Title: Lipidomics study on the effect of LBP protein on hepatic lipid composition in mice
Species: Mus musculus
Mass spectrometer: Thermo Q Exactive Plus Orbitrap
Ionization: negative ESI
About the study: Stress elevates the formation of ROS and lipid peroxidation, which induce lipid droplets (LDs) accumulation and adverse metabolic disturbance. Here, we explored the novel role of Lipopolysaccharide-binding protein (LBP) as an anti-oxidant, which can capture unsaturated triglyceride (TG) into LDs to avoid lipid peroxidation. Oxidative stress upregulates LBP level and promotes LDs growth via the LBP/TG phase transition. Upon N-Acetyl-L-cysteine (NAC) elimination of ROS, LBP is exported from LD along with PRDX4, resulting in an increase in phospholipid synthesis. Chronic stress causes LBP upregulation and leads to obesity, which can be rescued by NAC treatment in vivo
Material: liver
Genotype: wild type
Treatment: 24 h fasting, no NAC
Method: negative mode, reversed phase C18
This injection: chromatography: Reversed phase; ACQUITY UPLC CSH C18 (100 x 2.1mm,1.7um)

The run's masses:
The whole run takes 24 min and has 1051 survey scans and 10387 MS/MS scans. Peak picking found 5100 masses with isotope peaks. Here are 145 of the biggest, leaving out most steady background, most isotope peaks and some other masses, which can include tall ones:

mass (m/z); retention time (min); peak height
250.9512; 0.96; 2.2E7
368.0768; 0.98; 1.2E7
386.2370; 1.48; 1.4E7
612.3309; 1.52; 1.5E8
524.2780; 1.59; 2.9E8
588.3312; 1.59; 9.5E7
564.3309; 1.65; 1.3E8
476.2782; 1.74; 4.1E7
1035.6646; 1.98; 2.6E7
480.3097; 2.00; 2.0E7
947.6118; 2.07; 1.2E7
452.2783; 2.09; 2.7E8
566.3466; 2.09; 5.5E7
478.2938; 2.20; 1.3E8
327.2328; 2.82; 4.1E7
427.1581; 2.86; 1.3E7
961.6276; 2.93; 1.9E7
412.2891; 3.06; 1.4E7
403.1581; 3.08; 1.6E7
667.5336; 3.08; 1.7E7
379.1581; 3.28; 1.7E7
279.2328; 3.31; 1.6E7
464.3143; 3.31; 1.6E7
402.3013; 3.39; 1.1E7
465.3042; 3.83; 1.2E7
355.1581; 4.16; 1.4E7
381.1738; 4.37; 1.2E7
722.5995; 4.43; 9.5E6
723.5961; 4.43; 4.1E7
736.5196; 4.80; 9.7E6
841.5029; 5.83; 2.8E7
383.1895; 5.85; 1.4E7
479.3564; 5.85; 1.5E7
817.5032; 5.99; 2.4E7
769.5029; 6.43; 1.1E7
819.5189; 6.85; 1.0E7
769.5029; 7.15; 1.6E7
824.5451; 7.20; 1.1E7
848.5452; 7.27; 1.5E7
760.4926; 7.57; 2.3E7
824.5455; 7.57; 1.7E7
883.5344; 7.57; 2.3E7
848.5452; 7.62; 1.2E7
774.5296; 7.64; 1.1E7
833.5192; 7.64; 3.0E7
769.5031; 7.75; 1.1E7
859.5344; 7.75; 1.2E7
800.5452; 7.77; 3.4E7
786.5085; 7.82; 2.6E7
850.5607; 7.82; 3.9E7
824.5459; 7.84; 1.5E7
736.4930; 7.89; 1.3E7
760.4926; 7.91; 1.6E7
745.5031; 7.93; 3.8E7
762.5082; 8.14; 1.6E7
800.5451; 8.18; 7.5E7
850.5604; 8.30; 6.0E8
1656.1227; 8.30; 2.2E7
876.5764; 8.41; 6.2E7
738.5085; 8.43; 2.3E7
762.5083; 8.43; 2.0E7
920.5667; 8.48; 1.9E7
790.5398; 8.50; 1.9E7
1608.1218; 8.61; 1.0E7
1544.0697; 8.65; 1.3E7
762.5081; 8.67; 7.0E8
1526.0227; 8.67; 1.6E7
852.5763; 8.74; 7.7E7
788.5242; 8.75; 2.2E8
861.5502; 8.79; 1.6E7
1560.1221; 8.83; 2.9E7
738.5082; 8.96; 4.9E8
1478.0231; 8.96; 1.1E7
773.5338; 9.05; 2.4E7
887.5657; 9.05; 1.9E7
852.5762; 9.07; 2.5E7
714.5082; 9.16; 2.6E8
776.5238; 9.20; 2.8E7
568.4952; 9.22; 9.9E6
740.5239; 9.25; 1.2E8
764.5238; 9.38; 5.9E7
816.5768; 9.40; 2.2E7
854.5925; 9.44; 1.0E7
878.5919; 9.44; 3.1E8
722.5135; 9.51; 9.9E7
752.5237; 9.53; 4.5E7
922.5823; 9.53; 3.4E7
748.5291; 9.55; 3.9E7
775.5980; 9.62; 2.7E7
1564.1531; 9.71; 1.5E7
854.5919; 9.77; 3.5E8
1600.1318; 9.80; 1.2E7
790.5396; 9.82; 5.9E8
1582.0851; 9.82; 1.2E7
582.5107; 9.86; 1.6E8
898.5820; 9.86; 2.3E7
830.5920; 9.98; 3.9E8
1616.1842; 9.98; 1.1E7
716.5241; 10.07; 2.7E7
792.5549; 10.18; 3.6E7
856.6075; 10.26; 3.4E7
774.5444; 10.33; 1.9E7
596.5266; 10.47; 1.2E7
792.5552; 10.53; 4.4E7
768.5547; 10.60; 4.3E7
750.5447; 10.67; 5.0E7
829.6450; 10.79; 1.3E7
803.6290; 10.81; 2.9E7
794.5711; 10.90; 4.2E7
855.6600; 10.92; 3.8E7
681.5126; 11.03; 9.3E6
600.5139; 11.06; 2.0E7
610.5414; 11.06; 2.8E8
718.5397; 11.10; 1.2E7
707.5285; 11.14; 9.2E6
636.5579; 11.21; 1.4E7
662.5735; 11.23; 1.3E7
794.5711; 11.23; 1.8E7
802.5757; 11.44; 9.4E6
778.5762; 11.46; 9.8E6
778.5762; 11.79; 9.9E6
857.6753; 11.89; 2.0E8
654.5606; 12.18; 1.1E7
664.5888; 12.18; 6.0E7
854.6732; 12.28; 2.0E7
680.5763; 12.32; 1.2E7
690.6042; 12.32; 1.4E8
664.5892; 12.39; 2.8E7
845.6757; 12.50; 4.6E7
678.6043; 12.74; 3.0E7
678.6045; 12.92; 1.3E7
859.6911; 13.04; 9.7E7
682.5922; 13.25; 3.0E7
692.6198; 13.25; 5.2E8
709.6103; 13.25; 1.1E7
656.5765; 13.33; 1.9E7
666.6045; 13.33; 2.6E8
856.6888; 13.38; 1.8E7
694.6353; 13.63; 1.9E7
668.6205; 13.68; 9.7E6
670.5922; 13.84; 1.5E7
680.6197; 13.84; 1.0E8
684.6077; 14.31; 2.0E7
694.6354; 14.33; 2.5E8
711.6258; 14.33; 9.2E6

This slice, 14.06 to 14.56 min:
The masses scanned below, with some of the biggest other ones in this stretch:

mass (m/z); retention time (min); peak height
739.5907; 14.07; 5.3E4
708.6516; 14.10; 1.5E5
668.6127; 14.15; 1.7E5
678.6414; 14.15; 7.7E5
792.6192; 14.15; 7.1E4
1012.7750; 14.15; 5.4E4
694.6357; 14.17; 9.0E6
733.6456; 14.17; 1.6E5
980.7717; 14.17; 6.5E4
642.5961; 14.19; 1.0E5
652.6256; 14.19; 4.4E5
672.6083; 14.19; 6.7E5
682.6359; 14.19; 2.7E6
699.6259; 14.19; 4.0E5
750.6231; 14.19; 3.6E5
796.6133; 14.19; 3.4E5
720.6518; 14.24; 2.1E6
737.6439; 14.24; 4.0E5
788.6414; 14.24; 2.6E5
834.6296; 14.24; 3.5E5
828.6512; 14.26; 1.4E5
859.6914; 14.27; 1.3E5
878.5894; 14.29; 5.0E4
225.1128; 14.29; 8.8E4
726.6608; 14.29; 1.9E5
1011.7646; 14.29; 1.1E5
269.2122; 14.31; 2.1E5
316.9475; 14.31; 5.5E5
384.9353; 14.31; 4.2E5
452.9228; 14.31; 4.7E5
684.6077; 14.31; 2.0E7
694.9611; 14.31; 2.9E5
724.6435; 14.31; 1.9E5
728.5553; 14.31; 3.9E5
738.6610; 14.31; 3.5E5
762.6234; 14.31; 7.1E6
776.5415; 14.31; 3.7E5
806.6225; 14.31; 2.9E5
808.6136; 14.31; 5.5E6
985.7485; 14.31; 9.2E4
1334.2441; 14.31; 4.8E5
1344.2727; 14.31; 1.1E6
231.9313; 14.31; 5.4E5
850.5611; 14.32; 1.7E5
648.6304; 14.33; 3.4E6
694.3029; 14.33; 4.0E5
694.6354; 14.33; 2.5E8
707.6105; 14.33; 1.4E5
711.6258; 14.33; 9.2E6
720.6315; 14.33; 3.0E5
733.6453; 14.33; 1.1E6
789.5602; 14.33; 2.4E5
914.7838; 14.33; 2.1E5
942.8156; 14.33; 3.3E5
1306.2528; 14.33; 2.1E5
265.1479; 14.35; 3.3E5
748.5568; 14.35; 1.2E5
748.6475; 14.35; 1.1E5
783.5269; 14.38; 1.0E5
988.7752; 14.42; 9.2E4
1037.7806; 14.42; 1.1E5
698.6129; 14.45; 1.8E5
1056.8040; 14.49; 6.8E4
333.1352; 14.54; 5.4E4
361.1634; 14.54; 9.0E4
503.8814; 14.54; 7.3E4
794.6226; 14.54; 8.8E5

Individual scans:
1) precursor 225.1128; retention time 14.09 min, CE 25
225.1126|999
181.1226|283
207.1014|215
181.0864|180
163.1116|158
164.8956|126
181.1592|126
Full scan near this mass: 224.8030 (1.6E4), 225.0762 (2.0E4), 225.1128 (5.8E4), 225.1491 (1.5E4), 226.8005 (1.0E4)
Ion formula probably C12H17O4-. This spectrum alone may not be enough to confirm it. The spectrum may be mixed.

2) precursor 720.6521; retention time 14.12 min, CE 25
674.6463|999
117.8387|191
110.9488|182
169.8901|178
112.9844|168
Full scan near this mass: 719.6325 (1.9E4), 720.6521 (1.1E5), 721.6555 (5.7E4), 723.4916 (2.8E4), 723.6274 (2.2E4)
The ion is C45H86NO5-. Confidence 0.94.
Fragment ions:
- 674.6463 C44H84NO3- loss of CH2O2

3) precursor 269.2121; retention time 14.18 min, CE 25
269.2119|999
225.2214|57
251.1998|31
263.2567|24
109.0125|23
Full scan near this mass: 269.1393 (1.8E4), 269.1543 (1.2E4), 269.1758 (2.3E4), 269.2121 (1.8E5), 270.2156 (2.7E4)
The ion is C16H29O3-.

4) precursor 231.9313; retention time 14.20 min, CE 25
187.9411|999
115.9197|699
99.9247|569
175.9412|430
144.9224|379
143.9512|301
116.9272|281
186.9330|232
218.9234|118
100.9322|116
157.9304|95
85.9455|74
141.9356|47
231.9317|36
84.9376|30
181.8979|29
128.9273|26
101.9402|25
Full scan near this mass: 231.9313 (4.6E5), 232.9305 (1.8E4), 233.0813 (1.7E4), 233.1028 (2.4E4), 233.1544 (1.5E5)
Reads as inorganic or metal-containing ion. Confidence 0.80.

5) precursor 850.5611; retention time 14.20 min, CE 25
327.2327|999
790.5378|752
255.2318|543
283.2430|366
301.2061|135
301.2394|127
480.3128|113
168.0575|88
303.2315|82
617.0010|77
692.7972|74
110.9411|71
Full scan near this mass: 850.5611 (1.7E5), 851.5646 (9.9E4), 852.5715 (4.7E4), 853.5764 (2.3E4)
Lipid: PC 16:0_22:6 (C46H80NO8P, [M+HCOO]-). Chain lengths come from the fragments; sn-positions and double-bond positions are open.
Fragment ions:
- 255.2318 C16H31O2-
- 283.2430 C21H31-
- 327.2327 C22H31O2-
- 480.3128 C30H42NO4-
- 790.5378 C45H77NO8P- loss of C2H4O2

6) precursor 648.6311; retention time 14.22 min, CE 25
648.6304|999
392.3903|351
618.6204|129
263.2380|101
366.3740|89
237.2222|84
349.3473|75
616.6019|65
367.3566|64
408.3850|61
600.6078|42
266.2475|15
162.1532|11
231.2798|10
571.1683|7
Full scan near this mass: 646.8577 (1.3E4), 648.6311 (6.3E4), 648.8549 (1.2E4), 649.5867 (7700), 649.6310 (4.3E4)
[M-H]- of C42H83NO3. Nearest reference: Cer 42:1;O2; the fit is partial. Belongs to ceramide.
Fragment ions:
- 237.2222 C16H29O-
- 263.2380 C18H31O-
- 349.3473 C24H45O-
- 366.3740 C24H48NO-
- 392.3903 C26H50NO-
- 408.3850 C26H50NO2-
- 616.6019 C41H78NO2- loss of CH4O
- 648.6304 C42H82NO3- precursor

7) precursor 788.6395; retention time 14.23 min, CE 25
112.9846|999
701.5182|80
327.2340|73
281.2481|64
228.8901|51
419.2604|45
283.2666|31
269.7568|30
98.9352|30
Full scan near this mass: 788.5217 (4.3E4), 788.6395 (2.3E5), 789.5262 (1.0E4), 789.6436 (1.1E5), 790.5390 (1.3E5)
Elutes with scan 2, and the two masses fit one molecule, C44H85NO3, as [M+HCOO]- there and [M+HCOO+HCOONa]- here. The ion is then C46H87NNaO7-.
Fragment ions:
- 112.9846 C2H2NaO4-
- 281.2481 C18H33O2-

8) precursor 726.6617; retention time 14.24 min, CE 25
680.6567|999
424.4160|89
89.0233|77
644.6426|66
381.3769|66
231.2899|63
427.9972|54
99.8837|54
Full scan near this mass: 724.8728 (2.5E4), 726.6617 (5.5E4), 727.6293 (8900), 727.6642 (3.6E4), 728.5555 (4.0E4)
Precursor loses CH2O2 to 680.6567. Candidate ion formulas, none certain: C44H88NO6-, score 0.93. Under C44H88NO6-: fragments: 680.6567 C43H86NO4-, 424.4160 C27H54NO2-.

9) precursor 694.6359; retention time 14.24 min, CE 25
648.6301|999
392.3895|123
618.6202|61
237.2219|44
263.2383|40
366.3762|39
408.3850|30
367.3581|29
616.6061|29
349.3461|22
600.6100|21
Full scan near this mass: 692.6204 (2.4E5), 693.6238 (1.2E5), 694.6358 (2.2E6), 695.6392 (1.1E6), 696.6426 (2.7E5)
Elutes with scan 6, and together they fit one molecule, C42H83NO3, as [M-H]- there and [M+HCOO]- here. That would make the ion C43H84NO5-.
Fragment ions:
- 237.2219 C16H29O-
- 263.2383 C18H31O-
- 392.3895 C26H50NO-
- 618.6202 C41H80NO2- loss of C2H4O3
- 648.6301 C42H82NO3- loss of CH2O2

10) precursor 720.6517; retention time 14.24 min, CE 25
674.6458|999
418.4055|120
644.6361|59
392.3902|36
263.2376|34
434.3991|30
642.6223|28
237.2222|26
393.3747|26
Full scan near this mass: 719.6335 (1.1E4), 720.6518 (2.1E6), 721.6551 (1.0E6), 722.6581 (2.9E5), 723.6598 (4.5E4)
The ion is C45H86NO5-. Confidence 1.00. Class: Sphingolipids.
Fragment ions:
- 418.4055 C28H52NO-
- 644.6361 C43H82NO2- loss of C2H4O3
- 674.6458 C44H84NO3- loss of CH2O2

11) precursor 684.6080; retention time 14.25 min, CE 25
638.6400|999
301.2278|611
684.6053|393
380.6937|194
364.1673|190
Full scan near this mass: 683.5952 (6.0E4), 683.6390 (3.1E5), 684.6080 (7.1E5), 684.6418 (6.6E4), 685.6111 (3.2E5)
Appears at about the same time as scan 6, and the two masses fit one molecule, C42H83NO3, as [M-H]- there and [M+Cl]- here. So this ion is probably C42H83ClNO3-.

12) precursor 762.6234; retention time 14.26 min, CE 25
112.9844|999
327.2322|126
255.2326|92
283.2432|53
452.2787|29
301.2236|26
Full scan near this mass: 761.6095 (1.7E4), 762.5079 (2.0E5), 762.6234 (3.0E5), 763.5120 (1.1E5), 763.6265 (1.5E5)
Elutes with scan 6, and together they fit one molecule, C42H83NO3, as [M-H]- there and [M+CF3COO]- here. From this scan alone: The ion is C44H85NNaO7-. Another ion of the same compound would help confirm this.

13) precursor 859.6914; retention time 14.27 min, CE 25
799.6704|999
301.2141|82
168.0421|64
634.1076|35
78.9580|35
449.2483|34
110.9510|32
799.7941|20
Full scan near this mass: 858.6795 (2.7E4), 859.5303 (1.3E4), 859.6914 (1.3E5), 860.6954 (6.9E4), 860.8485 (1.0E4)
[M+HCOO]- of SM 42:1;O2, C47H95N2O6P (rule-based lipid annotation).
Fragment ions:
- 168.0421 C4H11NO4P-
- 799.6704 C46H92N2O6P- loss of C2H4O2

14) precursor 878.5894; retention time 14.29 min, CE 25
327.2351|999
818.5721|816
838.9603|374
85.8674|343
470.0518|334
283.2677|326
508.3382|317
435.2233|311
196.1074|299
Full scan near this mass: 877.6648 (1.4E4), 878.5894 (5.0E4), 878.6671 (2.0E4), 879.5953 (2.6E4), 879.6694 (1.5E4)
The ion is C49H85NO10P-. This scan alone may not settle the call.

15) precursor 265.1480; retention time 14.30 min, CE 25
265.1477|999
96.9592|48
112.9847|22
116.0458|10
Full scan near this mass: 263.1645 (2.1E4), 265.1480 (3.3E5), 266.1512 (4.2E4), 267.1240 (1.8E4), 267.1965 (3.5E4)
Tentatively Dodecyl sulfate, CCCCCCCCCCCCOS(=O)(=O)O or a related isomer (C12H26O4S, [M-H]-). Confidence 0.69. Class: Organic sulfuric acids and derivatives. This scan alone may not settle the call.
Fragment ions:
- 96.9592 HO4S-
- 265.1477 C12H25O4S- precursor

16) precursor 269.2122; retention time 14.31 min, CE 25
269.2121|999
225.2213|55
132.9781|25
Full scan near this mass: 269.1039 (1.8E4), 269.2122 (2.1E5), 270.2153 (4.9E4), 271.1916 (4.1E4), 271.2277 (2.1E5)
The ion is C16H29O3-. Confidence 0.96.
Fragment ions:
- 225.2213 C15H29O- loss of CO2
- 269.2121 C16H29O3- precursor

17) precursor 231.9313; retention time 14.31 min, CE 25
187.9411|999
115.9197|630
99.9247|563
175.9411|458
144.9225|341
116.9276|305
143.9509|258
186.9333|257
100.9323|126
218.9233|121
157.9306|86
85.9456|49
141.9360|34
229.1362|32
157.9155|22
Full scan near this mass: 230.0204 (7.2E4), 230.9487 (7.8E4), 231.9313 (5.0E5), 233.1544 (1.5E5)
Reads as inorganic or metal-containing ion. Confidence 0.80.

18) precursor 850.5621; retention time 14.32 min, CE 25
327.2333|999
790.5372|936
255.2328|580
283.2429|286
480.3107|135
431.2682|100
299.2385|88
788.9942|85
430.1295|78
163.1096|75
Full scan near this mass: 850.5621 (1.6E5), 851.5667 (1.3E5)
phosphatidylcholine; PC 16:0_22:6; C46H80NO8P; [M+HCOO]-.
Fragment ions:
- 255.2328 C16H31O2-
- 283.2429 C21H31-
- 299.2385 C21H31O-
- 327.2333 C22H31O2-
- 480.3107 C30H42NO4-
- 790.5372 C45H77NO8P- loss of C2H4O2

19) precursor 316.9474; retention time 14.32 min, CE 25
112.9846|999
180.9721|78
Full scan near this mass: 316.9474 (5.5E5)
Likely salt cluster ion: C5HO6F6Na2-. Confidence 0.95.

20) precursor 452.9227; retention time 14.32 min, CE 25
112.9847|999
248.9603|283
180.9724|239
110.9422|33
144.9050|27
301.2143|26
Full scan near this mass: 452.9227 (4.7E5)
Reads as inorganic or metal-containing ion. Confidence 0.80.

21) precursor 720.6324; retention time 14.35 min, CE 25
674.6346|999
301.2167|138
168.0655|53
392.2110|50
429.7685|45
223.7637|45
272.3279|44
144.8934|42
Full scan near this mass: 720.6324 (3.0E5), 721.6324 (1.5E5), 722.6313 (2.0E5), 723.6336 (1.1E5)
Candidate ion formulas, none certain: C48H82NO3-, score 0.27.

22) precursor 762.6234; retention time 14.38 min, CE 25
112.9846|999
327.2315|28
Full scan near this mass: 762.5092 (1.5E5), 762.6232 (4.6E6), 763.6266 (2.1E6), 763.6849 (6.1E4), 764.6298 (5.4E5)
Elutes with scan 6, and the two masses fit one molecule, C42H83NO3, as [M-H]- there and [M+CF3COO]- here. From this scan alone: The ion is C44H85NNaO7-. Another ion of the same compound would help confirm this. Confidence 0.96.
Fragment ions:
- 112.9846 C2H2NaO4-

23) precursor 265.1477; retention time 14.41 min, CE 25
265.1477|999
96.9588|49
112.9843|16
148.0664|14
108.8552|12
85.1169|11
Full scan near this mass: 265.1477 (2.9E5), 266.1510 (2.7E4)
The ion is C12H25O4S-. This scan alone may not settle the call.

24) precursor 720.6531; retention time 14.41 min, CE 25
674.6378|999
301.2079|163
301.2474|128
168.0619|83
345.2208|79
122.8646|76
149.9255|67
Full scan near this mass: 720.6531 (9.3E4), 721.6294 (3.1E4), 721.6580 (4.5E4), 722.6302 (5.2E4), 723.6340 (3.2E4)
Ion formula probably C45H86NO5-. This scan alone may not settle the call.

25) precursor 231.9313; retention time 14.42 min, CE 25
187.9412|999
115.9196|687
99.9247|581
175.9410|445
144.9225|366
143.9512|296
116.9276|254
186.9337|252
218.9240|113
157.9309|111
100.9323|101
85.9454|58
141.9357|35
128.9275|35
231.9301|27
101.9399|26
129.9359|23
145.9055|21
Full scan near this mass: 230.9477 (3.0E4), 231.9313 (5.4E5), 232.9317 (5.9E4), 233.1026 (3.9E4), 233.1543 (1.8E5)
Reads as inorganic or metal-containing ion. Confidence 0.80.

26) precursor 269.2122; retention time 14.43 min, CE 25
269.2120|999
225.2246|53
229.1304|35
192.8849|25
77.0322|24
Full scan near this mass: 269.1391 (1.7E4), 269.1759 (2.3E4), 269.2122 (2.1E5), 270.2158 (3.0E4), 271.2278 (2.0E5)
The ion is C16H29O3-. This scan alone may not settle the call.

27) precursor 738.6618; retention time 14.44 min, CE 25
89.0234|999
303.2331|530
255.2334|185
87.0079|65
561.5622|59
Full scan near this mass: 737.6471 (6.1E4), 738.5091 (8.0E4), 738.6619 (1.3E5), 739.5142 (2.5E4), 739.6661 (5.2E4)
Ion formula probably C45H88NO6-. Another ion of the same compound would help confirm this. Confidence 0.65.
Fragment ions:
- 87.0079 C3H3O3-
- 89.0234 C3H5O3-
- 255.2334 C16H31O2-
- 303.2331 C20H31O2-
- 561.5622 C38H73O2-

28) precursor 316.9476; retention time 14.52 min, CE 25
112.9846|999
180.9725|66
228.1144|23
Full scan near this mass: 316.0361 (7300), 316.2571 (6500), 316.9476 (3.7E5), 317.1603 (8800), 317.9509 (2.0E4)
Reads as inorganic or metal-containing ion. Confidence 0.80.

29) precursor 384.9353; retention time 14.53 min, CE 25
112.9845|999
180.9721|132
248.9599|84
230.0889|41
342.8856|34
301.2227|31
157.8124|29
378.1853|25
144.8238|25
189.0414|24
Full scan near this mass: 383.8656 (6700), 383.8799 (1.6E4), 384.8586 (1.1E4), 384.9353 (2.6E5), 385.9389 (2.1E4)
Likely salt cluster ion: C6O6F9Na2-. Confidence 0.96.

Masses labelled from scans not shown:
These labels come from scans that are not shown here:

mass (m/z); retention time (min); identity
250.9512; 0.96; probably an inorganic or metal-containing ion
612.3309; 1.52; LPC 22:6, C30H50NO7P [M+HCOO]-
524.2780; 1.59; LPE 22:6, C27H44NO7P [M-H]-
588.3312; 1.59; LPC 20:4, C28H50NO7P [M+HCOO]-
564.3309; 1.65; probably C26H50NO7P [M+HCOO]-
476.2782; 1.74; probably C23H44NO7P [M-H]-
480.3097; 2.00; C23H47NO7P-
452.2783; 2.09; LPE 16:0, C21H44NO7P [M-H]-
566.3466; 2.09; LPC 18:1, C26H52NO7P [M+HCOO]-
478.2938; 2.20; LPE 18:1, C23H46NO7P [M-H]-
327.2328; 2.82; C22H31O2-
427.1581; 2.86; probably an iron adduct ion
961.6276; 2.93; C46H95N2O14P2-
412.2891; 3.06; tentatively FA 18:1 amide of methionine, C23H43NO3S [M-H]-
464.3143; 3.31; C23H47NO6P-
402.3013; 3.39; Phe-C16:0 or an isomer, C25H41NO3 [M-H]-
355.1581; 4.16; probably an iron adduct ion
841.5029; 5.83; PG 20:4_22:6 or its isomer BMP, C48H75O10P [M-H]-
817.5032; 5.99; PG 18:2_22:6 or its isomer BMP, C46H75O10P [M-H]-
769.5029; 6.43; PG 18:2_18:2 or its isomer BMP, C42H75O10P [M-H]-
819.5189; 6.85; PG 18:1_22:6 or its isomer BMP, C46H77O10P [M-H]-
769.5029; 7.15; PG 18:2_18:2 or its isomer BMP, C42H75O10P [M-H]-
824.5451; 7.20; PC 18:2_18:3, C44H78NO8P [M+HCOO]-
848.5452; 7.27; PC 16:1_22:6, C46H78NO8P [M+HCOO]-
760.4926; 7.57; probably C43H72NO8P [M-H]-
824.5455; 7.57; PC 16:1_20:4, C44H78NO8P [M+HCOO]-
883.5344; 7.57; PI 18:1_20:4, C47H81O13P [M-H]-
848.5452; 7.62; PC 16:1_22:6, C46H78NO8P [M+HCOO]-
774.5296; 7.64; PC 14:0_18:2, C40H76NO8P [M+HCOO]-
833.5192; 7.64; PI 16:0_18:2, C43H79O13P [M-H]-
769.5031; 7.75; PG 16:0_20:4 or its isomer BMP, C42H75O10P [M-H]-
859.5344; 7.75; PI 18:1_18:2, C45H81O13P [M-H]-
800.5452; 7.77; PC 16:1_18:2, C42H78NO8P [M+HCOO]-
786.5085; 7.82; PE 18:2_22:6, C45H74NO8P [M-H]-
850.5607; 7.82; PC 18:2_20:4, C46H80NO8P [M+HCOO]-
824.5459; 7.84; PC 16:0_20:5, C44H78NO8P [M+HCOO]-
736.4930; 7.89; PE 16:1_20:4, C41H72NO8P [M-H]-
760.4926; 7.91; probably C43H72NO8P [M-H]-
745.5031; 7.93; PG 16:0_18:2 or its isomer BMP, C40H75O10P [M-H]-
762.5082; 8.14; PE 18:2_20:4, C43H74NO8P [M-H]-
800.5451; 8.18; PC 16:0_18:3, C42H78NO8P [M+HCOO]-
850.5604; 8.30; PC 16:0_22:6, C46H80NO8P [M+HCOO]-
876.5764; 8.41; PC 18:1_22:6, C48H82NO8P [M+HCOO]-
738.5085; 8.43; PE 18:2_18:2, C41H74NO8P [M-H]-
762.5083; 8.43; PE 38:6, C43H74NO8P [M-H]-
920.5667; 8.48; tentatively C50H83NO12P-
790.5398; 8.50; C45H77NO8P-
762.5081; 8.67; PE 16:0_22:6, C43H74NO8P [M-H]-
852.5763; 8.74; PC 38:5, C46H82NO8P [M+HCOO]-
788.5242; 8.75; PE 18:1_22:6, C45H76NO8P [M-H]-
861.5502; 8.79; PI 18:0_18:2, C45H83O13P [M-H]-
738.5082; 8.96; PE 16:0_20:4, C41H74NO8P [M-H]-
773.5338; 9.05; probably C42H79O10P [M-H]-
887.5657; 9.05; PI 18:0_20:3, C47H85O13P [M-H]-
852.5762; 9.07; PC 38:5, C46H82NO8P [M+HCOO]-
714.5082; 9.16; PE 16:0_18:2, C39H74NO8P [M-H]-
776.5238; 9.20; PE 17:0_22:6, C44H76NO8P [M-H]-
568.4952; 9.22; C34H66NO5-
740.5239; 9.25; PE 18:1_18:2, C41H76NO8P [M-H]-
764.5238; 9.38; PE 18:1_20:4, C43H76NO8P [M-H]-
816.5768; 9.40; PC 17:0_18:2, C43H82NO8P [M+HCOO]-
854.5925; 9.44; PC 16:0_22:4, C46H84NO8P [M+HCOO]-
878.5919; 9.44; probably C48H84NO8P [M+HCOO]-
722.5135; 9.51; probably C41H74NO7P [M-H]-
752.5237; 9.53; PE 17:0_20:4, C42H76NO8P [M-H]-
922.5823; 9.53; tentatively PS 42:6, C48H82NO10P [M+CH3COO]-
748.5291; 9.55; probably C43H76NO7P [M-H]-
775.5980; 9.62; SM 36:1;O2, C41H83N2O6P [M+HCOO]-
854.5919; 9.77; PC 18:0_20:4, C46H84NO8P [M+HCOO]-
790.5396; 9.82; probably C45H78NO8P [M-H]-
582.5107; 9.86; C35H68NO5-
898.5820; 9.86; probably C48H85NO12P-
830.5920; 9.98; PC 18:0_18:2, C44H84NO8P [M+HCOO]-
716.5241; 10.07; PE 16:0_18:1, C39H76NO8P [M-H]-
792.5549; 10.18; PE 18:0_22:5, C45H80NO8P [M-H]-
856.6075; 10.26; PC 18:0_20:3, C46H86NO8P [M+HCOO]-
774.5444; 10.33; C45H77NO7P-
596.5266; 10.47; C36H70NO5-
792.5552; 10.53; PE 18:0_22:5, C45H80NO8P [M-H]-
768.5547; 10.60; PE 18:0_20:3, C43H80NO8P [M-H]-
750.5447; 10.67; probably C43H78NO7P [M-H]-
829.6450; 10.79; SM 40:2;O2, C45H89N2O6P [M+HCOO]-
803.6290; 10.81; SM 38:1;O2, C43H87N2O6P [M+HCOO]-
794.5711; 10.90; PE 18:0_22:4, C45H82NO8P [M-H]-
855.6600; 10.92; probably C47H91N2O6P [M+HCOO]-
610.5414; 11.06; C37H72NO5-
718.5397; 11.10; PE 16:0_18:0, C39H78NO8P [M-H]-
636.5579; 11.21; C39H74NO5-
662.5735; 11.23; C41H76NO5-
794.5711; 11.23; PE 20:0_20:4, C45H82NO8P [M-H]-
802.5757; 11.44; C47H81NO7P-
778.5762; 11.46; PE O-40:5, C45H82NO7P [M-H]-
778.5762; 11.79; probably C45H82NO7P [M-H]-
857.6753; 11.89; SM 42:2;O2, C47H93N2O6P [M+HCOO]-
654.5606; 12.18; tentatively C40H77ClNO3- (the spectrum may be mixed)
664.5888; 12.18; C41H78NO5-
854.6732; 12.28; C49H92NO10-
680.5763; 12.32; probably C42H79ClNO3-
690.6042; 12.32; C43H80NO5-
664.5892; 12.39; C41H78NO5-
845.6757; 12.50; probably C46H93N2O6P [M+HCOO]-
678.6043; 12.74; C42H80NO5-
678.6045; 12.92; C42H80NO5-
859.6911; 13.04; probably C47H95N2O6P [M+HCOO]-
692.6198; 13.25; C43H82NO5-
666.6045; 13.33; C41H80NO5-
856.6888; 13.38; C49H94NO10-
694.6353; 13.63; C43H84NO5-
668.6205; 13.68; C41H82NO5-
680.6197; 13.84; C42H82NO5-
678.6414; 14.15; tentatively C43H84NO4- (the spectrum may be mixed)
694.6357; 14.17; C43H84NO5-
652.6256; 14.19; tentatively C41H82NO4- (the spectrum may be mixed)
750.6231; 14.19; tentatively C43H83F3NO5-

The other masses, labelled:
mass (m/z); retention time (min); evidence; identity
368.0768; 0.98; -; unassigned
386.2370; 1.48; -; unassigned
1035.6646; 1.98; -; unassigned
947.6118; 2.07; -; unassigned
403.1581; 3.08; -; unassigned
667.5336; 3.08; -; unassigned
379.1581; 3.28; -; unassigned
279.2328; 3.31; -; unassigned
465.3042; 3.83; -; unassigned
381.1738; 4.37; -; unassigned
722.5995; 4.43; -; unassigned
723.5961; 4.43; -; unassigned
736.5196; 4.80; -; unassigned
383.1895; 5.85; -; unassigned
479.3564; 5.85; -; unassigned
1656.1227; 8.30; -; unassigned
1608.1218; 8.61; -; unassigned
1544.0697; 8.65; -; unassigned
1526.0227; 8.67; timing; probably [2M-H]- of the molecule that gives 762.5081 (PE 16:0_22:6)
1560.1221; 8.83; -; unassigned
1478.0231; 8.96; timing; probably [2M-H]- of the molecule that gives 738.5082 (PE 16:0_20:4)
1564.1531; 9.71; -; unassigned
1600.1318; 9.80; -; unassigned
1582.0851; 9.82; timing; probably [2M-H]- of the molecule that gives 790.5396 (C45H78NO8P)
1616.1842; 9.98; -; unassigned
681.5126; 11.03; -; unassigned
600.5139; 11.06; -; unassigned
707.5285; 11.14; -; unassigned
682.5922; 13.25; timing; probably [M+Cl]- of the molecule that gives 692.6198 (C42H81NO3)
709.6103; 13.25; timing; probably [M+NO3]- of the molecule that gives 692.6198 (C42H81NO3)
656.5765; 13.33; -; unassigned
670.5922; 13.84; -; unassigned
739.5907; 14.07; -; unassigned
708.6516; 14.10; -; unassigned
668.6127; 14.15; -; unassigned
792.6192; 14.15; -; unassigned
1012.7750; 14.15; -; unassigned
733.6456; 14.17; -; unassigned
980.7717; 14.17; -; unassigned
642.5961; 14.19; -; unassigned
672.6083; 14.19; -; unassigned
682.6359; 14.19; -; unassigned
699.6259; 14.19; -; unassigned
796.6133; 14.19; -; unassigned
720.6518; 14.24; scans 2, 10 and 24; C45H86NO5-, which with 737.6439 and 788.6414 fits [M+HCOO]- of C44H85NO3
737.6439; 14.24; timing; probably [M+NO3]- of the molecule that gives 720.6518 (C44H85NO3)
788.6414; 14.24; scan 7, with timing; probably [M+HCOO+HCOONa]- of the molecule that gives 720.6518 (C44H85NO3)
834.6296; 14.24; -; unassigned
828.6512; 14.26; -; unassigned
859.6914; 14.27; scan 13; SM 42:1;O2, C47H95N2O6P [M+HCOO]-
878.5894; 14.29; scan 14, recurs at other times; probably C49H85NO10P- (perhaps background, or a peak's tail)
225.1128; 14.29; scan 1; tentatively C12H17O4- (the spectrum may be mixed)
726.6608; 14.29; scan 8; unassigned
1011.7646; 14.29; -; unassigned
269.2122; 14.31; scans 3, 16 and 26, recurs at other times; probably C16H29O3- (perhaps background, or a peak's tail)
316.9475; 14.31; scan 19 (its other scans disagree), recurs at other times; probably a salt cluster ion (perhaps background, or a peak's tail)
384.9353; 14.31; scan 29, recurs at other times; probably a salt cluster ion (perhaps background, or a peak's tail)
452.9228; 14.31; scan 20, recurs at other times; probably an inorganic or metal-containing ion (perhaps background, or a peak's tail)
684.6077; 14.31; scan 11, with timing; probably [M+Cl]- of the molecule that gives 648.6304 (tentatively Cer 42:1;O2 or an isomer)
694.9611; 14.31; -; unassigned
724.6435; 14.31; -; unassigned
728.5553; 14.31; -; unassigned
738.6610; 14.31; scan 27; tentatively C45H88NO6-
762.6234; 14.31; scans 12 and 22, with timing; probably C44H85NNaO7-, though it may just be [M+CF3COO]- of the molecule that gives 648.6304 (tentatively Cer 42:1;O2 or an isomer)
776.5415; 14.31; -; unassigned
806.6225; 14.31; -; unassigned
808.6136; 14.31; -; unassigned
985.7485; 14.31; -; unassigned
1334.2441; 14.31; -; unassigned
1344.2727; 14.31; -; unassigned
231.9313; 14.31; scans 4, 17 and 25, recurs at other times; probably an inorganic or metal-containing ion (perhaps background, or a peak's tail)
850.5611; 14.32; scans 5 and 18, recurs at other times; PC 16:0_22:6, C46H80NO8P [M+HCOO]- (perhaps background, or a peak's tail)
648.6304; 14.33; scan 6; tentatively Cer 42:1;O2 or an isomer, C42H83NO3 [M-H]-
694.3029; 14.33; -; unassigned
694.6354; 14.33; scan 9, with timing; probably [M+HCOO]- of the molecule that gives 648.6304 (tentatively Cer 42:1;O2 or an isomer)
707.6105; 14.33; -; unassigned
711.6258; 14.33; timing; probably [M+NO3]- of the molecule that gives 648.6304 (tentatively Cer 42:1;O2 or an isomer)
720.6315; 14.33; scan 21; unassigned
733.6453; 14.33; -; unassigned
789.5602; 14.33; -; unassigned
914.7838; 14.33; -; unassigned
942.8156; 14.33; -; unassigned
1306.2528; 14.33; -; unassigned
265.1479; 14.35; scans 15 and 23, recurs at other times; tentatively Dodecyl sulfate or an isomer, C12H26O4S [M-H]-, usually a lab contaminant (perhaps background, or a peak's tail)
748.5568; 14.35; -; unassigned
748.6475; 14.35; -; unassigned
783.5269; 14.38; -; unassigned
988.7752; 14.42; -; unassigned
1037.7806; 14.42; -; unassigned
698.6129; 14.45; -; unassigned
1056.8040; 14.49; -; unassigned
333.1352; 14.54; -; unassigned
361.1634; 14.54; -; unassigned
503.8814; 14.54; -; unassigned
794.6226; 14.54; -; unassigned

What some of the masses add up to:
- At 8.67 min, 2 masses probably come from one molecule, PE 16:0_22:6 (C43H74NO8P): 762.5081 [M-H]- and 1526.0227 [2M-H]-.
- At 8.96 min, 2 masses probably come from one molecule, PE 16:0_20:4 (C41H74NO8P): 738.5082 [M-H]- and 1478.0231 [2M-H]-.
- At 9.82 min, 2 masses probably come from one molecule, C45H78NO8P: 790.5396 [M-H]- and 1582.0851 [2M-H]-.
- At 13.25 min, 3 masses probably come from one molecule, C42H81NO3: 692.6198 [M+HCOO]-, 682.5922 [M+Cl]- and 709.6103 [M+NO3]-.
- At 14.24 min, 3 masses probably come from one molecule, C44H85NO3: 720.6518 [M+HCOO]-, 737.6439 [M+NO3]- and 788.6414 [M+HCOO+HCOONa]-.
- At 14.33 min, 4 masses probably come from one molecule, tentatively Cer 42:1;O2 or an isomer (C42H83NO3): 648.6304 [M-H]-, 694.6354 [M+HCOO]-, 684.6077 [M+Cl]- and 711.6258 [M+NO3]-.